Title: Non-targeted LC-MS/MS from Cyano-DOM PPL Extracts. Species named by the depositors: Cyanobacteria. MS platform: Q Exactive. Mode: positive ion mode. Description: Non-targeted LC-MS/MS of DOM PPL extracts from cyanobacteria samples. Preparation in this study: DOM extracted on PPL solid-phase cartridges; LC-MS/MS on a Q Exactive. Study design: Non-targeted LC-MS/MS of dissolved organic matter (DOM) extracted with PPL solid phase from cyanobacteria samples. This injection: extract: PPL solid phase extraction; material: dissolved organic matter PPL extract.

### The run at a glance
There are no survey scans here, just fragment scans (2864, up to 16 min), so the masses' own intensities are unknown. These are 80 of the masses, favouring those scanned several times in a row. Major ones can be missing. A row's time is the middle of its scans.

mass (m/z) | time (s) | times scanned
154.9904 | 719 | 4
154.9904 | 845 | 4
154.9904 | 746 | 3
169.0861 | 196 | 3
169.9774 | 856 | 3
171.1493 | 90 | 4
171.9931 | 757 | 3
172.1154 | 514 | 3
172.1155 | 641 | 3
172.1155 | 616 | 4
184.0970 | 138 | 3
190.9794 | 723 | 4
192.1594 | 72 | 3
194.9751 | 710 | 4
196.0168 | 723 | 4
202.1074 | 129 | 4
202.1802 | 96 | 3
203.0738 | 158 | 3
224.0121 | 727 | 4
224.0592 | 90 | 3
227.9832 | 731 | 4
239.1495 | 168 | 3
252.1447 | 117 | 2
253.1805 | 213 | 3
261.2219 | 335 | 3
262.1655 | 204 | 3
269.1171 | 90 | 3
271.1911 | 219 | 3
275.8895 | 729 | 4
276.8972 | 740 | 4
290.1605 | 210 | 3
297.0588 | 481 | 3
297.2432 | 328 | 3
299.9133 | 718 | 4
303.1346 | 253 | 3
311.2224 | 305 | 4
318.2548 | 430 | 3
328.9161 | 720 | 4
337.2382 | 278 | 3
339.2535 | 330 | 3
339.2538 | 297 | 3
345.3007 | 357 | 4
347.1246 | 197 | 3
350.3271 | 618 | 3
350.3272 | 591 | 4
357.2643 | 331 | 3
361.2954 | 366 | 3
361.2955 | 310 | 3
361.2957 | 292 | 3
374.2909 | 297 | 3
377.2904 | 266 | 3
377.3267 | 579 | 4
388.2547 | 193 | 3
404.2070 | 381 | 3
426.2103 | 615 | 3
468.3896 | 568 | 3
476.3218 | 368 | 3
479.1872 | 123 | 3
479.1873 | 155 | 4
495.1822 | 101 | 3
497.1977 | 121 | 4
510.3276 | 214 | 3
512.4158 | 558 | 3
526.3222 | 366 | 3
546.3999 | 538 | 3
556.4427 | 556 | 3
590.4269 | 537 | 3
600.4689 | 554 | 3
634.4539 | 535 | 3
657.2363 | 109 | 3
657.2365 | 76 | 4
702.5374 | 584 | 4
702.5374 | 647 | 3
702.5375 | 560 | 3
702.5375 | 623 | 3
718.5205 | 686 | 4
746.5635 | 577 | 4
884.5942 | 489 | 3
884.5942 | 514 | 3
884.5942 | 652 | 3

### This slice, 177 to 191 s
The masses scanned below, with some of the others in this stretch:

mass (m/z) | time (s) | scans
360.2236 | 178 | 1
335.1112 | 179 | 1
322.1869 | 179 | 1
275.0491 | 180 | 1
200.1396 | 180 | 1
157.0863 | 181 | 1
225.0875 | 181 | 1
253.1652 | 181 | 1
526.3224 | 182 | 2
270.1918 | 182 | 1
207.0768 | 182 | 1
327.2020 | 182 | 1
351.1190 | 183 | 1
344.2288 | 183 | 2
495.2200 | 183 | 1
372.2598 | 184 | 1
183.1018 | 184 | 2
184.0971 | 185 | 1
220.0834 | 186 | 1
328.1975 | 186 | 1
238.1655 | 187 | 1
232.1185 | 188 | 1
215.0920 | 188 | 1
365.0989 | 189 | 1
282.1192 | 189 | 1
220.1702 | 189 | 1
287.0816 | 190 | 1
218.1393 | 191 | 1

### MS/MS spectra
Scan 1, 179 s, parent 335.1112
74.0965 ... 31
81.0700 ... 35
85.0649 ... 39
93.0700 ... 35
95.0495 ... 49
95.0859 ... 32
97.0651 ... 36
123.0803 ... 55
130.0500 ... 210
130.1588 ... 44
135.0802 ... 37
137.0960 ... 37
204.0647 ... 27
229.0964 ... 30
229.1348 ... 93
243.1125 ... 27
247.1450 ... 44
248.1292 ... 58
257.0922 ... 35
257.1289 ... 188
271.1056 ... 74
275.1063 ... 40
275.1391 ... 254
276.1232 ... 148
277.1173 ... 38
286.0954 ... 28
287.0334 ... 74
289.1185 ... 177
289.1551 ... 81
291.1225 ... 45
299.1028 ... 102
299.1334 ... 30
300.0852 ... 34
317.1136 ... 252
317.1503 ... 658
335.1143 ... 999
Fragments with one fitting formula: 130.1588 C8H20N+, 130.0500 C5H8NO3+, 123.0803 C8H11O+, 95.0495 C6H7O+, 85.0649 C5H9O+. No confident formula. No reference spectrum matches.

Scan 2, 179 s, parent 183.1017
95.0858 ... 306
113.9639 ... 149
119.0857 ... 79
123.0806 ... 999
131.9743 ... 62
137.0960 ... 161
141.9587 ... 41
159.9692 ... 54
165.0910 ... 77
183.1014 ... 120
C10H15O3+; most likely C10H14O3 as [M+H]+. No structure assigned.

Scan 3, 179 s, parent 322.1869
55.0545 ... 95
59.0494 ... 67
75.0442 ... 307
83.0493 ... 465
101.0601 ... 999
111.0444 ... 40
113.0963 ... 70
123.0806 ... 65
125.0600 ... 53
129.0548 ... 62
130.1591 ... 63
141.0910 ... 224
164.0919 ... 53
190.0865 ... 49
Assigned product ions: 141.0910 C8H13O2+, 101.0601 C5H9O2+, 83.0493 C5H7O+, 75.0442 C3H7O2+. C14H28NO7+; most likely C14H24O7 as [M+NH4]+. No structure assigned.

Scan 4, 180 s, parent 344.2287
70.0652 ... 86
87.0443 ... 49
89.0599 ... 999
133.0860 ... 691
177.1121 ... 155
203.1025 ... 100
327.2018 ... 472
Assigned ions: 133.0860 C6H13O3+, 89.0599 C4H9O2+. heptaethylene glycol, OCCOCCOCCOCCOCCOCCOCCO; C14H30O8, [M+NH4]+. No standard was run. Likely class: Organooxygen compounds.
Possible structures for C14H30O8 [M+NH4]+ (probability):
0.95 heptaethylene glycol, OCCOCCOCCOCCOCCOCCOCCO
0.05 other

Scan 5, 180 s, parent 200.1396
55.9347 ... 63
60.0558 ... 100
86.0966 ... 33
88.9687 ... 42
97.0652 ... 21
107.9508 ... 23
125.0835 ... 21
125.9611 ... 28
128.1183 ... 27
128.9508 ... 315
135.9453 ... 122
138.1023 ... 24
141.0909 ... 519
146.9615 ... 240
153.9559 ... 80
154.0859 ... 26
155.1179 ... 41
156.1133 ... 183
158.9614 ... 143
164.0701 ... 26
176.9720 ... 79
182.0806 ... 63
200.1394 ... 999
Ion formula probably C9H18N3O2+. Another ion of the same compound would help confirm this.

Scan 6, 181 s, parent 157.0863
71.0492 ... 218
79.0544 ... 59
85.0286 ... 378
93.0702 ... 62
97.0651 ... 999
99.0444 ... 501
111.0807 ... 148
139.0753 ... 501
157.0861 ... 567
Fragment formulas: 139.0753 C8H11O2+, 99.0444 C5H7O2+, 97.0651 C6H9O+. Composition C8H13O3+; not identified further.

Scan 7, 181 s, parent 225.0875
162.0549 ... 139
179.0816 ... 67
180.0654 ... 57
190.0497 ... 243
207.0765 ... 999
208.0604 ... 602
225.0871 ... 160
Assigned ions: 208.0604 C10H10NO4+, 207.0765 C10H11N2O3+, 190.0497 C10H8NO3+, 162.0549 C9H8NO2+. Composition C10H13N2O4+; not identified further.

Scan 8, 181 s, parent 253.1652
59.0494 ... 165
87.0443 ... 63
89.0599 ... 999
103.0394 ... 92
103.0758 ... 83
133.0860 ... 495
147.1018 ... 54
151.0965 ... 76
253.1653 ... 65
Assigned product ions: 151.0965 C6H15O4+, 133.0860 C6H13O3+, 103.0758 C5H11O2+, 89.0599 C4H9O2+, 87.0443 C4H7O2+, 59.0494 C3H7O+. Level 3: related to the [M+H]+ ion of Tetraethyleneglycol monobutyl ether, CCCCOCCOCCOCCOCCO, with +O -CH2 (+1.9793 Da). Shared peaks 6, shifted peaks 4. Ion C11H25O6+, neutral C11H24O6. The scaffold is a hypothesis.

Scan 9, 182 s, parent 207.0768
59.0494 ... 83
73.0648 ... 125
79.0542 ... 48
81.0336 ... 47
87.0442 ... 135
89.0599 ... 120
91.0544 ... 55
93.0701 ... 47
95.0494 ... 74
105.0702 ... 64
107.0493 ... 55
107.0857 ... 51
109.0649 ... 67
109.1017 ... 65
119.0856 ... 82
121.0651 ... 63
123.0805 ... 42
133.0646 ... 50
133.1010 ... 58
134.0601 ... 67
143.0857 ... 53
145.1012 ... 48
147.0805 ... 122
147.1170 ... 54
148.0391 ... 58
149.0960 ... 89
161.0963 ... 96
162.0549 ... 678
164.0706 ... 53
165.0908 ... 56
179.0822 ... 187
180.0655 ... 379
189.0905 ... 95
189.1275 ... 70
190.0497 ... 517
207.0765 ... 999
Assigned product ions: 190.0497 C10H8NO3+, 162.0549 C9H8NO2+. Composition C10H11N2O3+; not identified further.

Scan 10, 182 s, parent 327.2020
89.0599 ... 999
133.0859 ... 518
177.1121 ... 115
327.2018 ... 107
Comes out with scan 4, and together they fit one molecule, C14H30O8, as [M+NH4]+ there and [M+H]+ here. That would make the ion C14H31O8+.

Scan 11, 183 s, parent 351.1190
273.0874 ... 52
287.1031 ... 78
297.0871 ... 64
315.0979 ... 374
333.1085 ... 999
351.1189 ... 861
Assigned product ions: 333.1085 C16H17N2O6+, 315.0979 C16H15N2O5+. C16H19N2O7+; most likely C16H18N2O7 as [M+H]+. No structure assigned.

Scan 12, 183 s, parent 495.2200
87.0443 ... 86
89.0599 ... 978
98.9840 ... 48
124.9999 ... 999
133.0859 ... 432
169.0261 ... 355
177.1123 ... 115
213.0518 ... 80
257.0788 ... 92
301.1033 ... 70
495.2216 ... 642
Peaks explained: 257.0788 C8H18O7P+, 177.1123 C8H17O4+, 169.0261 C4H10O5P+, 133.0859 C6H13O3+, 124.9999 C2H6O4P+, 89.0599 C4H9O2+. C18H40O13P+; most likely C18H39O13P as [M+H]+. No structure assigned.
Possible structures for C18H39O13P [M+H]+ (probability):
0.19 O=P(O)(O)OCCOCCOCCOCCOCCOCCOCCOCCOCCO (in silico)
0.05 tris[2-[2-(2-hydroxyethoxy)ethoxy]ethyl] phosphate, O=P(OCCOCCOCCO)(OCCOCCOCCO)OCCOCCOCCO
0.76 other

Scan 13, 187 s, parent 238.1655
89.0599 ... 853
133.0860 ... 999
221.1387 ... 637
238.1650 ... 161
Fragments: 221.1387 C10H21O5+, 133.0860 C6H13O3+, 89.0599 C4H9O2+. Composition C10H24NO5+; not identified further.

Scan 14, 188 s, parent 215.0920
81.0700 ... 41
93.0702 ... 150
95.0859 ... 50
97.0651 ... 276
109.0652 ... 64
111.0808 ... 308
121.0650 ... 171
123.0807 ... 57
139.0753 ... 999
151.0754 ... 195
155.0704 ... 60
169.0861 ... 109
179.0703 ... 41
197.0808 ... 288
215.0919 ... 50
Fragments: 197.0808 C10H13O4+, 139.0753 C8H11O2+, 111.0808 C7H11O+, 97.0651 C6H9O+. Composition C10H15O5+; not identified further.

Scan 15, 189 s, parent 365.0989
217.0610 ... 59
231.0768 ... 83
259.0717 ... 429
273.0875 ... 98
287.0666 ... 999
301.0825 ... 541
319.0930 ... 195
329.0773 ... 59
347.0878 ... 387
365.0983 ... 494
Assigned ions: 347.0878 C16H15N2O7+, 301.0825 C15H13N2O5+, 287.0666 C14H11N2O5+, 259.0717 C13H11N2O4+. C16H17N2O8+; most likely C16H16N2O8 as [M+H]+. No structure assigned.

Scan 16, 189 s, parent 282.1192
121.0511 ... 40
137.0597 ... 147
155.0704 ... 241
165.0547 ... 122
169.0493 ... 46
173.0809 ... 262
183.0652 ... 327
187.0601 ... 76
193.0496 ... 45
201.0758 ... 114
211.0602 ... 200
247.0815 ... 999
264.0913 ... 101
Neutral losses: H2O + NH3 to 247.0815. Fragment formulas: 247.0815 C10H15O7+, 211.0602 C10H11O5+, 183.0652 C9H11O4+, 173.0809 C8H13O4+, 155.0704 C8H11O3+, 137.0597 C8H9O2+. Ion formula probably C10H20NO8+.

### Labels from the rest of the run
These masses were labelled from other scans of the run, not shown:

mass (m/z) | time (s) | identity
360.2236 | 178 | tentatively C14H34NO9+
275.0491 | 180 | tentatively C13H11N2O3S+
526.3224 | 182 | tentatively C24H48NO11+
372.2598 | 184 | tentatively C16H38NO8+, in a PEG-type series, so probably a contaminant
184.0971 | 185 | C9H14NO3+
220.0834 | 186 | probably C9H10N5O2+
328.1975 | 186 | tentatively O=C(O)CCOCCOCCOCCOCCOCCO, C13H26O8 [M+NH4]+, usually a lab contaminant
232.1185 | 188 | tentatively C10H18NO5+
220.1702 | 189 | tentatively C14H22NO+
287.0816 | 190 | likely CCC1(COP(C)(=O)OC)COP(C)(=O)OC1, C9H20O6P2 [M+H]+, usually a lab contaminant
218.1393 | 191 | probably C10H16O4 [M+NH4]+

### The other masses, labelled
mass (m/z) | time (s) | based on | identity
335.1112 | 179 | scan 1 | unlabelled
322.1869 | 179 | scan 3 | probably C14H24O7 [M+NH4]+
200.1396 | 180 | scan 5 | tentatively C9H18N3O2+
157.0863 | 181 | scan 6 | C8H13O3+
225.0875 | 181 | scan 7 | C10H13N2O4+
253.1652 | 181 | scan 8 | probably C11H24O6 [M+H]+
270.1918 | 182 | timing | probably [M+NH4]+ of the molecule that gives 253.1652 (C11H24O6)
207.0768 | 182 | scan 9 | C10H11N2O3+
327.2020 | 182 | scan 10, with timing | probably [M+H]+ of the molecule that gives 344.2288 (heptaethylene glycol), usually a lab contaminant
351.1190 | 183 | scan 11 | probably C16H18N2O7 [M+H]+
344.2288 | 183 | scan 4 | heptaethylene glycol, C14H30O8 [M+NH4]+, usually a lab contaminant
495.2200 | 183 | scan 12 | probably C18H39O13P [M+H]+
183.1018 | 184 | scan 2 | probably C10H14O3 [M+H]+
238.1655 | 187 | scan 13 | C10H24NO5+
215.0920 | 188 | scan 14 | C10H15O5+
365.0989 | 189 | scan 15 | probably C16H16N2O8 [M+H]+
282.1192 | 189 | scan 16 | tentatively C10H20NO8+

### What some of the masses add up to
- At 181 s, 2 masses probably come from one molecule, C11H24O6: 253.1652 [M+H]+ and 270.1918 [M+NH4]+.
- At 183 s, 2 masses probably come from one molecule, heptaethylene glycol (C14H30O8), usually a lab contaminant: 344.2288 [M+NH4]+ and 327.2020 [M+H]+.